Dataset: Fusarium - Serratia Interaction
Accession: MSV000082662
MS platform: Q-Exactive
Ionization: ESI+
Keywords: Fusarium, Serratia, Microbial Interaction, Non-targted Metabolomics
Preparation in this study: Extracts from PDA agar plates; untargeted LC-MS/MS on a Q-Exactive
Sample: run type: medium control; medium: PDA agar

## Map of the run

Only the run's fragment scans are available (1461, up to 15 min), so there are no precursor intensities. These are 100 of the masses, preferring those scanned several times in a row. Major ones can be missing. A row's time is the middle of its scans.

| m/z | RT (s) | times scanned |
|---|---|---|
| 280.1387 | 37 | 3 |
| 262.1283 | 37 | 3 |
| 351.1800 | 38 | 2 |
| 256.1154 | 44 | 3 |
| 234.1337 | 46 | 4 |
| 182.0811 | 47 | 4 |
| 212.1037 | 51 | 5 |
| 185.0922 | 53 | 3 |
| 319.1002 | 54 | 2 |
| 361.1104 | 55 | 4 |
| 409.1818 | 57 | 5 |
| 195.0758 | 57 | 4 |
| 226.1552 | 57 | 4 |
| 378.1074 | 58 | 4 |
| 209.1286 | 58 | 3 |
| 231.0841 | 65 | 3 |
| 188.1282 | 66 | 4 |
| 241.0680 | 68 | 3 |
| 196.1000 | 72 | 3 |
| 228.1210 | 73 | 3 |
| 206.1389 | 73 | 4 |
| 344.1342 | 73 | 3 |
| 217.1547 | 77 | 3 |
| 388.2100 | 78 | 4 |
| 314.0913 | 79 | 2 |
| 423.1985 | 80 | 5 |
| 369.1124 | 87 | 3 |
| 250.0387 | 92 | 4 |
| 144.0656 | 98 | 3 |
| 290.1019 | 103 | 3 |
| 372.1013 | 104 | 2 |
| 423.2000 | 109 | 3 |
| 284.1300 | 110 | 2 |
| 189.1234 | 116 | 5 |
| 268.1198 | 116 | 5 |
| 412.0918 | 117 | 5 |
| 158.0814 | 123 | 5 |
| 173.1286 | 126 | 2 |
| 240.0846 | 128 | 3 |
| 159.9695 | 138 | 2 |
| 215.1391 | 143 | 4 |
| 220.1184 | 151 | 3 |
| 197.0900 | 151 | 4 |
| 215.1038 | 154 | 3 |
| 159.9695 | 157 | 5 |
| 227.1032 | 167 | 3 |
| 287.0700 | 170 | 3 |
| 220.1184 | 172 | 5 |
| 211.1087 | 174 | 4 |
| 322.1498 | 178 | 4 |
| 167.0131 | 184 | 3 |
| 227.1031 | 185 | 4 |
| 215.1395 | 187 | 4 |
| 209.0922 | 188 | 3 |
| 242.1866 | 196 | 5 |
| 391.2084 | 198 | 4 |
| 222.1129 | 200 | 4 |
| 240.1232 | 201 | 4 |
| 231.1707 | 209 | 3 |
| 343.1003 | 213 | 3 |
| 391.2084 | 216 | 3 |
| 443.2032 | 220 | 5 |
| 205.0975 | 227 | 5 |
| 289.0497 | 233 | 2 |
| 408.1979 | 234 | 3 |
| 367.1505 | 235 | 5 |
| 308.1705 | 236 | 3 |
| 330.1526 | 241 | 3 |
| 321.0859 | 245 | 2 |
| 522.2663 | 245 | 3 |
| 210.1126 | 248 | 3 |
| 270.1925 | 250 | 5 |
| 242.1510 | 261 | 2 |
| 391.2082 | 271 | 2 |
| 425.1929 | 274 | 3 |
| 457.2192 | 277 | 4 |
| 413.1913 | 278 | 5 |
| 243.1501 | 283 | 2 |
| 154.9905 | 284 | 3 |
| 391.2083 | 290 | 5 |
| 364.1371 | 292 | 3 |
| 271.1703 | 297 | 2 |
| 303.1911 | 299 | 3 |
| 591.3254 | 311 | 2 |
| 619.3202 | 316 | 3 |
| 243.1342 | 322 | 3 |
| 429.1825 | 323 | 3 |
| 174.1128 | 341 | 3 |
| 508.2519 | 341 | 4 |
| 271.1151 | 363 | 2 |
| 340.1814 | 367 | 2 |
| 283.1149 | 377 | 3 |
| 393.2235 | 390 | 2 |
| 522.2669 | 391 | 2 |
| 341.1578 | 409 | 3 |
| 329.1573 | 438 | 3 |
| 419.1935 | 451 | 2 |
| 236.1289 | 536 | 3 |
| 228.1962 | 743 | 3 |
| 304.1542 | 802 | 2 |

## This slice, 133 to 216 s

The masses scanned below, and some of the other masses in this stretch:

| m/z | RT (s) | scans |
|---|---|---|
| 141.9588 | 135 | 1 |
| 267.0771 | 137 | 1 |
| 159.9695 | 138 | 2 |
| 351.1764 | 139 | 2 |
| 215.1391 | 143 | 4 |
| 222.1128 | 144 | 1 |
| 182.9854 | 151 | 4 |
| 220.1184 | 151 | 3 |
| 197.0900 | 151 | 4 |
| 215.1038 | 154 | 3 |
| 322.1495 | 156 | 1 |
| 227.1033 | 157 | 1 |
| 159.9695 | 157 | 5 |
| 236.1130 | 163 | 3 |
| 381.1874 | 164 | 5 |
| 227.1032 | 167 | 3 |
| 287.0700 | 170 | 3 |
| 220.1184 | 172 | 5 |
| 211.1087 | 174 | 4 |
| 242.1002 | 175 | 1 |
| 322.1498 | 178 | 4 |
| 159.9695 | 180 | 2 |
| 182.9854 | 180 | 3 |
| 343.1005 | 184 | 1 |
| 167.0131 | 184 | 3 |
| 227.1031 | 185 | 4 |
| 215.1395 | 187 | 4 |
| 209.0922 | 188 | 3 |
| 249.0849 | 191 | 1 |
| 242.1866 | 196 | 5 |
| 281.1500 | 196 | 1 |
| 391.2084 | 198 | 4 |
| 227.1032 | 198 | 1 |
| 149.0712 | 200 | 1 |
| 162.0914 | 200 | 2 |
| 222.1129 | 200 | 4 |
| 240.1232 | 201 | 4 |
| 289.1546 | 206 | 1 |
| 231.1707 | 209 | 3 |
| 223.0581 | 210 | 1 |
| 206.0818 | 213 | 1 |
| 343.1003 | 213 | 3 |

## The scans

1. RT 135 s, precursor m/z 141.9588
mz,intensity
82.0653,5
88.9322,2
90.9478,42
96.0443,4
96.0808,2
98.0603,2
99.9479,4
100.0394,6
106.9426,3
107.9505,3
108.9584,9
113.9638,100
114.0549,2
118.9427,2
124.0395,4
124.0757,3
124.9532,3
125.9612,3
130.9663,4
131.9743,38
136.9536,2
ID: Reads as inorganic or metal-containing ion. Estimated probability 0.80.

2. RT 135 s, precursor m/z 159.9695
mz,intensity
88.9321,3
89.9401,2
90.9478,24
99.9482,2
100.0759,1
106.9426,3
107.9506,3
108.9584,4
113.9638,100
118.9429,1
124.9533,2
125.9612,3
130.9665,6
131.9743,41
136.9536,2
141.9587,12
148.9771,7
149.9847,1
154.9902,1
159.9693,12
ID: Reads as inorganic or metal-containing ion. Estimated probability 0.80.

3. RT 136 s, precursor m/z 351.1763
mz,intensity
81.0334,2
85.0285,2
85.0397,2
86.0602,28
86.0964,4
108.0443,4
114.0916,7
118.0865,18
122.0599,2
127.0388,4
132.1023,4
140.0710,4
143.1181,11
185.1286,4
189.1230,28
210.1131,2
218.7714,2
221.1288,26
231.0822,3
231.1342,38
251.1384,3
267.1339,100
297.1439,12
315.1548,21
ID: Ion C14H27N2O8+, likely [M+H]+ of C14H26N2O8; structure open. Estimated probability 0.87.
Peaks:
  86.0602 = C4H8NO+
  86.0964 = C5H12N+
  114.0916 = C6H12NO+
  118.0865 = C5H12NO2+
  143.1181 = C7H15N2O+
  189.1230 = C8H17N2O3+
  221.1288 = C12H17N2O2+
  231.1342 = C10H19N2O4+
  267.1339 = C13H19N2O4+
  297.1439 = C14H21N2O5+ loss of 3 H2O
  315.1548 = C14H23N2O6+ loss of 2 H2O

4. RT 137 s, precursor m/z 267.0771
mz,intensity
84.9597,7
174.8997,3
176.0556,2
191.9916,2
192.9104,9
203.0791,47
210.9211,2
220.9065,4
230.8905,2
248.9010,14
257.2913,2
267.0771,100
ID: Best ion formula, uncertain: C10H16N2NaO3S+. Estimated probability 0.66.
Peaks:
  203.0791 = C9H12N2NaO2+ loss of CH4OS
  267.0771 = C10H16N2NaO3S+ (precursor)
Candidates for C10H16N2O3S [M+Na]+, with the chance of each:
  Cyclo(L-Pro-OMet), C[S+]([O-])CCC1NC(=O)C2CCCN2C1=O (43%)
  something else (57%)

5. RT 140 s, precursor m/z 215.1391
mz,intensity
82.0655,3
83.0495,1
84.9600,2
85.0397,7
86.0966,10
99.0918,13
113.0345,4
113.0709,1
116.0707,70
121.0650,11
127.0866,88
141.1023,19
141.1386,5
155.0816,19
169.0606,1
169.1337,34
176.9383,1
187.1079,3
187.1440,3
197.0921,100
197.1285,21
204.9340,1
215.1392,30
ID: Ion C10H19N2O3+, likely [M+H]+ of C10H18N2O3; structure open. Estimated probability 0.97.
Peaks:
  85.0397 = C3H5N2O+
  86.0966 = C5H12N+
  99.0918 = C5H11N2+
  113.0345 = C4H5N2O2+
  116.0707 = C5H10NO2+ loss of C5H9NO
  121.0650 = C8H9O+
  127.0866 = C6H11N2O+ loss of C4H8O2
  141.1023 = C7H13N2O+ loss of C3H6O2
  141.1386 = C8H17N2+ loss of C2H2O3
  155.0816 = C7H11N2O2+ loss of C3H8O
  169.1337 = C9H17N2O+ loss of CH2O2
  197.1285 = C10H17N2O2+ loss of H2O
  215.1392 = C10H19N2O3+ (precursor)

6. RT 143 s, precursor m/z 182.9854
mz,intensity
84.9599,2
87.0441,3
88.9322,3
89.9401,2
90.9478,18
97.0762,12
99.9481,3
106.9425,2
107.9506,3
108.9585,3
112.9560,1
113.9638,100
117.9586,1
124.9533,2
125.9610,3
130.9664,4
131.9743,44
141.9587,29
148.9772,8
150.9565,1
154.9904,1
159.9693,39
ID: Reads as inorganic or metal-containing ion. Estimated probability 0.80.

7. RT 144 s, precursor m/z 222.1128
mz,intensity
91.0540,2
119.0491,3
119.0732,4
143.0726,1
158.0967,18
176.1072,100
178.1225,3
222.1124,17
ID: Tentatively 2-(2-oxopropylamino)-3-phenylpropanoic acid, CC(=O)CNC(Cc1ccccc1)C(=O)O (C12H15NO3, [M+H]+). Estimated probability 0.55.
Peaks:
  158.0967 = C11H12N+ loss of CH2O2 + H2O
  176.1072 = C11H14NO+ loss of CH2O2
  222.1124 = C12H16NO3+ (precursor)
Candidates for C12H15NO3 [M+H]+, with the chance of each:
  2-(2-oxopropylamino)-3-phenylpropanoic acid, CC(=O)CNC(Cc1ccccc1)C(=O)O (55%)
  something else (45%)

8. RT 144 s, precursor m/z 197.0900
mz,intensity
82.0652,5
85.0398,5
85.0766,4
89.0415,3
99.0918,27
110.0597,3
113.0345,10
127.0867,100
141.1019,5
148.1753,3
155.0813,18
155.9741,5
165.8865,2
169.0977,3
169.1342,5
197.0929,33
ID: Ion C9H13N2O3+, likely [M+H]+ of C9H12N2O3; structure open. Estimated probability 0.87.
Peaks:
  82.0652 = C5H8N+
  85.0398 = C3H5N2O+
  85.0766 = C4H9N2+
  99.0918 = C5H11N2+ loss of C4H2O3
  113.0345 = C4H5N2O2+ loss of C5H8O
  127.0867 = C6H11N2O+ loss of C3H2O2
  141.1019 = C7H13N2O+ loss of C2O2
  155.0813 = C7H11N2O2+ loss of C2H2O
  197.0929 = C9H13N2O3+ (precursor)

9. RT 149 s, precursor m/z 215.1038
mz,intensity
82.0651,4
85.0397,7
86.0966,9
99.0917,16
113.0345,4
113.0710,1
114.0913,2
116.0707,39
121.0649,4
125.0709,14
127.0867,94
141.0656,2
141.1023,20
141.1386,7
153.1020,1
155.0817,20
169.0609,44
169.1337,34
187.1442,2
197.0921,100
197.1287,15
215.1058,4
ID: Best ion formula, uncertain: C9H15N2O4+. Another ion of the same compound would help confirm this. Estimated probability 0.62.
Peaks:
  85.0397 = C3H5N2O+
  86.0966 = C5H12N+
  99.0917 = C5H11N2+
  116.0707 = C5H10NO2+ loss of C4H5NO2
  121.0649 = C8H9O+ loss of CH6N2O3
  125.0709 = C6H9N2O+ loss of C3H6O3
  127.0867 = C6H11N2O+ loss of C3H4O3
  141.1023 = C7H13N2O+ loss of C2H2O3
  155.0817 = C7H11N2O2+ loss of C2H4O2
  169.0609 = C7H9N2O3+ loss of C2H6O
  197.0921 = C9H13N2O3+ loss of H2O

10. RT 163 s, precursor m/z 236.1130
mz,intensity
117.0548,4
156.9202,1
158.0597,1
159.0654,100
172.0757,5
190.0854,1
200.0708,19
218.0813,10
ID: [M+NH4]+ of C9H14O6; probably triacetin, CC(=O)OCC(COC(C)=O)OC(C)=O or a near isomer. Estimated probability 0.82.
Peaks:
  117.0548 = C5H9O3+
  159.0654 = C7H11O4+ loss of C2H7NO2
Candidates for C9H14O6 [M+NH4]+, with the chance of each:
  triacetin, CC(=O)OCC(COC(C)=O)OC(C)=O (45%)
  something else (55%)

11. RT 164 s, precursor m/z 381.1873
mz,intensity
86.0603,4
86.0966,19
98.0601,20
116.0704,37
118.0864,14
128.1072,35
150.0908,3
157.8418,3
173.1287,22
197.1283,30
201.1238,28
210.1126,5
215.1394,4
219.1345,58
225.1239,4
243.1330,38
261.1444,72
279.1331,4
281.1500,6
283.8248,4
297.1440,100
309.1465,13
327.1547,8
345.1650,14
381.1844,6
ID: Ion C15H29N2O9+, likely [M+H]+ of C15H28N2O9; structure open. Estimated probability 0.75.
Peaks:
  86.0603 = C4H8NO+
  86.0966 = C5H12N+
  98.0601 = C5H8NO+
  116.0704 = C5H10NO2+
  118.0864 = C5H12NO2+
  128.1072 = C7H14NO+
  173.1287 = C8H17N2O2+
  197.1283 = C10H17N2O2+
  201.1238 = C9H17N2O3+
  215.1394 = C10H19N2O3+
  219.1345 = C9H19N2O4+
  243.1330 = C11H19N2O4+
  261.1444 = C11H21N2O5+
  279.1331 = C14H19N2O4+
  281.1500 = C14H21N2O4+
  297.1440 = C14H21N2O5+
  309.1465 = C15H21N2O5+
  327.1547 = C15H23N2O6+ loss of 3 H2O
  345.1650 = C15H25N2O7+ loss of 2 H2O
  381.1844 = C15H29N2O9+ (precursor)

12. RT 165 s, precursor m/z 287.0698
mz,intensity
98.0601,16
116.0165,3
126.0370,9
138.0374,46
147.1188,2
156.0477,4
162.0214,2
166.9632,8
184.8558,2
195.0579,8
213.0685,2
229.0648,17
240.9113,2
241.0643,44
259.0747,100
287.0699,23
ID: Ion C11H15N2O5S+, likely [M+H]+ of C11H14N2O5S; structure open. Estimated probability 0.75.
Peaks:
  98.0601 = C5H8NO+
  126.0370 = C6H8NS+
  138.0374 = C7H8NS+
  195.0579 = C9H11N2OS+ loss of C2H4O4
  229.0648 = C9H13N2O3S+ loss of C2H2O2
  241.0643 = C10H13N2O3S+ loss of CH2O2
  259.0747 = C10H15N2O4S+ loss of CO
  287.0699 = C11H15N2O5S+ (precursor)

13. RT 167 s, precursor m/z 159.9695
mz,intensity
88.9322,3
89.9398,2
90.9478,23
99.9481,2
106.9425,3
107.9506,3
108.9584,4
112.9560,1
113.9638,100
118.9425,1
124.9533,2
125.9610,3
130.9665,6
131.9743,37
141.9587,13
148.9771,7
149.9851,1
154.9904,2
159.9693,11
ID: Reads as inorganic or metal-containing ion. Estimated probability 0.80.

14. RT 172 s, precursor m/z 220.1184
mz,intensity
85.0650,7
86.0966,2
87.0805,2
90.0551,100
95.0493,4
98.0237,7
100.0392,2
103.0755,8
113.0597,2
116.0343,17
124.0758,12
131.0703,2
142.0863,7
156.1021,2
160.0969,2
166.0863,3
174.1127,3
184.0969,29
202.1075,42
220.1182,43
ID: Neutral formula C9H17NO5 ([M+H]+); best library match pantothenic acid, SMILES C(CNC(=O)C(O)C(C)(C)CO)C(=O)O. (Organic oxygen compounds / Organooxygen compounds).
Peaks:
  85.0650 = C5H9O+
  86.0966 = C5H12N+
  87.0805 = C5H11O+
  90.0551 = C3H8NO2+
  95.0493 = C6H7O+
  98.0237 = C4H4NO2+
  100.0392 = C4H6NO2+
  103.0755 = C5H11O2+
  113.0597 = C6H9O2+
  116.0343 = C4H6NO3+
  124.0758 = C7H10NO+
  131.0703 = C6H11O3+ loss of C3H7NO2
  142.0863 = C7H12NO2+ loss of C2H6O3
  156.1021 = C8H14NO2+ loss of CH2O2 + H2O
  160.0969 = C7H14NO3+ loss of C2H4O2
  166.0863 = C9H12NO2+ loss of 3 H2O
  174.1127 = C8H16NO3+ loss of CH2O2
  184.0969 = C9H14NO3+ loss of 2 H2O
  202.1075 = C9H16NO4+ loss of H2O
  220.1182 = C9H18NO5+ (precursor)

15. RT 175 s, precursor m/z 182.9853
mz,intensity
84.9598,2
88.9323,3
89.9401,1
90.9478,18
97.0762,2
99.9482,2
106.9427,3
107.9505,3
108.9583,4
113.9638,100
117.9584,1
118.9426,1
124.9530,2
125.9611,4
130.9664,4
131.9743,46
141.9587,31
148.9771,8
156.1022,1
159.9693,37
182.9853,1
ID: Reads as inorganic or metal-containing ion. Estimated probability 0.80.

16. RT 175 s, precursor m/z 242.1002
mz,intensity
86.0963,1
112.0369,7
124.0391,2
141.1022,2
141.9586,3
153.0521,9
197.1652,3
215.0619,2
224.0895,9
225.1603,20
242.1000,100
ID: Elutes with scan 14, and the two masses fit one molecule, C9H17NO5, as [M+H]+ there and [M+Na]+ here. [M+Na]+ of C9H17NO5, probably pantothenic acid, CC(C)(CO)C(O)C(=O)NCCC(=O)O.

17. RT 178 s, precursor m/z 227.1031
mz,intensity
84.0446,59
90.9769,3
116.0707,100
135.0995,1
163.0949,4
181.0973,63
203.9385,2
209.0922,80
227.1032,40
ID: Tentatively PyroGlu-Pro, O=C1CCC(C(=O)N2CCCC2C(=O)O)N1 or a related isomer (C10H14N2O4, [M+H]+). Estimated probability 0.53.
Peaks:
  84.0446 = C4H6NO+
  116.0707 = C5H10NO2+
  181.0973 = C9H13N2O2+ loss of CH2O2
  209.0922 = C10H13N2O3+ loss of H2O
  227.1032 = C10H15N2O4+ (precursor)

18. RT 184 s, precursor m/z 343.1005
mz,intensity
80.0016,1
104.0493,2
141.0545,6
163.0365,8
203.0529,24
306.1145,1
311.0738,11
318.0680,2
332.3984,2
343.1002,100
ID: Ion C13H20NaO9+, likely [M+Na]+ of C13H20O9; structure open. Estimated probability 0.95. Likely class: Organooxygen compounds.
Peaks:
  141.0545 = C7H9O3+
  163.0365 = C7H8NaO3+
  203.0529 = C6H12NaO6+
  311.0738 = C12H16NaO8+ loss of CH4O
  343.1002 = C13H20NaO9+ (precursor)
Candidates for C13H20O9 [M+Na]+, with the chance of each:
  COC(OC1OC(CO)C(O)C(O)C1O)c1ccc(CO)o1 (49%)
  something else (51%)

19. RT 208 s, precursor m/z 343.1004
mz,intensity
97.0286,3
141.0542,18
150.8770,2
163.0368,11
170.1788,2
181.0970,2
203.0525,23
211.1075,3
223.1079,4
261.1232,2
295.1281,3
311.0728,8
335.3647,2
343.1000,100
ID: Ion C13H20NaO9+, likely [M+Na]+ of C13H20O9; structure open. Estimated probability 0.93. Likely class: Organooxygen compounds.
Peaks:
  97.0286 = C5H5O2+
  141.0542 = C7H9O3+
  163.0368 = C7H8NaO3+
  203.0525 = C6H12NaO6+
  311.0728 = C12H16NaO8+ loss of CH4O
  343.1000 = C13H20NaO9+ (precursor)
Candidates for C13H20O9 [M+Na]+, with the chance of each:
  COC(OC1OC(CO)C(O)C(O)C1O)c1ccc(CO)o1 (49%)
  something else (51%)

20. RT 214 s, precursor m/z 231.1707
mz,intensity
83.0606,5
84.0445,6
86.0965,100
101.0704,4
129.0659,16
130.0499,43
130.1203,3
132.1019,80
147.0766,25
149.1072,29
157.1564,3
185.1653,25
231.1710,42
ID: Ion C11H23N2O3+, likely [M+H]+ of C11H22N2O3; structure open. Estimated probability 0.99.
Peaks:
  83.0606 = C4H7N2+
  84.0445 = C4H6NO+
  86.0965 = C5H12N+
  129.0659 = C5H9N2O2+
  130.0499 = C5H8NO3+
  132.1019 = C6H14NO2+ loss of C5H9NO
  147.0766 = C5H11N2O3+ loss of C6H12
  149.1072 = C9H13N2+
  185.1653 = C10H21N2O+ loss of CH2O2
  231.1710 = C11H23N2O3+ (precursor)
Candidates for C11H22N2O3 [M+H]+, with the chance of each:
  2-(5-aminopentanoylamino)-4-methylpentanoic acid, CC(C)CC(NC(=O)CCCCN)C(=O)O (9%)
  Valylleucine, CC(C)CC(NC(=O)C(N)C(C)C)C(=O)O (5%)
  ValylIsoleucine, CCC(C)C(NC(=O)C(N)C(C)C)C(=O)O (4%)
  something else (82%)

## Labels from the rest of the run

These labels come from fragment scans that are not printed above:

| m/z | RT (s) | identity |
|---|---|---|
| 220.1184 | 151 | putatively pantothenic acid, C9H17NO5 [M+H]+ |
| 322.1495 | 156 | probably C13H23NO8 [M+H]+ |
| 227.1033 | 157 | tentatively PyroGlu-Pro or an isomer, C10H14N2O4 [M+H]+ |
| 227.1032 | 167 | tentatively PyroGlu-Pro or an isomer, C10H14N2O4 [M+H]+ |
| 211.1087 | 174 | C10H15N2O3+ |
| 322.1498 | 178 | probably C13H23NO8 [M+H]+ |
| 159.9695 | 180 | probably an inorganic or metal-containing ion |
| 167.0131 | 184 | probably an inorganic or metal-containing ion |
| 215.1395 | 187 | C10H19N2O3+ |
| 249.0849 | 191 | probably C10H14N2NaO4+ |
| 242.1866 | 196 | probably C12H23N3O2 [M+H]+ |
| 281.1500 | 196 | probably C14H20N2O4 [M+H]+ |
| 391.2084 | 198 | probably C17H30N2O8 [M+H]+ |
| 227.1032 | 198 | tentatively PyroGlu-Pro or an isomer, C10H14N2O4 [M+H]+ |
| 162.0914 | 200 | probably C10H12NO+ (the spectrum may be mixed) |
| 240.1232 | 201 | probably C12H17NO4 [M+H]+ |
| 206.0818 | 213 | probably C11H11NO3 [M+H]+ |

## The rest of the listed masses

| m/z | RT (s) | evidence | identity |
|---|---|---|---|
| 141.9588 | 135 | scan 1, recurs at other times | probably an inorganic or metal-containing ion (perhaps background, or a peak's tail) |
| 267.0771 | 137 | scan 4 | tentatively C10H16N2NaO3S+ |
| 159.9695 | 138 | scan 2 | probably an inorganic or metal-containing ion |
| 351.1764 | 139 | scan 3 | probably C14H26N2O8 [M+H]+ |
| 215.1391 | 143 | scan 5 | probably C10H18N2O3 [M+H]+ |
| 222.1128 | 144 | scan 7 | tentatively 2-(2-oxopropylamino)-3-phenylpropanoic acid, C12H15NO3 [M+H]+ |
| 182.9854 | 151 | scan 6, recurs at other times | probably an inorganic or metal-containing ion (perhaps background, or a peak's tail) |
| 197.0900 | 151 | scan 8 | probably C9H12N2O3 [M+H]+ |
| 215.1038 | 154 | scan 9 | tentatively C9H15N2O4+ |
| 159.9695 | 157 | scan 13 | probably an inorganic or metal-containing ion |
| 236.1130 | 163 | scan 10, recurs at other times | likely triacetin or an isomer, C9H14O6 [M+NH4]+ (perhaps background, or a peak's tail) |
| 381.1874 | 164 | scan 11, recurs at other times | probably C15H28N2O9 [M+H]+ (perhaps background, or a peak's tail) |
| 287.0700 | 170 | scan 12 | probably C11H14N2O5S [M+H]+ |
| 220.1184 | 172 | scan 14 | putatively pantothenic acid, C9H17NO5 [M+H]+ |
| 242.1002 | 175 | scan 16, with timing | probably [M+Na]+ of the molecule that gives 220.1184 (putatively pantothenic acid) |
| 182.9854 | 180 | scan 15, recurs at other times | probably an inorganic or metal-containing ion (perhaps background, or a peak's tail) |
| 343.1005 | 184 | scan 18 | probably C13H20O9 [M+Na]+ |
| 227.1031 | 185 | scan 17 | tentatively PyroGlu-Pro or an isomer, C10H14N2O4 [M+H]+ |
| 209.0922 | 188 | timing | probably [M+H-H2O]+ of the molecule that gives 227.1031 (tentatively PyroGlu-Pro or an isomer) |
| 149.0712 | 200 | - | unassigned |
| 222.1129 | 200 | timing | probably [M+H-H2O]+ of the molecule that gives 240.1232 (C12H17NO4) |
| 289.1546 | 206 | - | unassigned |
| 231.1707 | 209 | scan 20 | probably C11H22N2O3 [M+H]+ |
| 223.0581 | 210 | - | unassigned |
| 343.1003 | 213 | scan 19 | probably C13H20O9 [M+Na]+ |

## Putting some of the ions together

- At 172 s, 2 masses probably come from one molecule, putatively pantothenic acid (C9H17NO5): 220.1184 [M+H]+ and 242.1002 [M+Na]+.
- At 185 s, 2 masses probably come from one molecule, tentatively PyroGlu-Pro or an isomer (C10H14N2O4): 227.1031 [M+H]+ and 209.0922 [M+H-H2O]+.
- At 201 s, 2 masses probably come from one molecule, C12H17NO4: 240.1232 [M+H]+ and 222.1129 [M+H-H2O]+.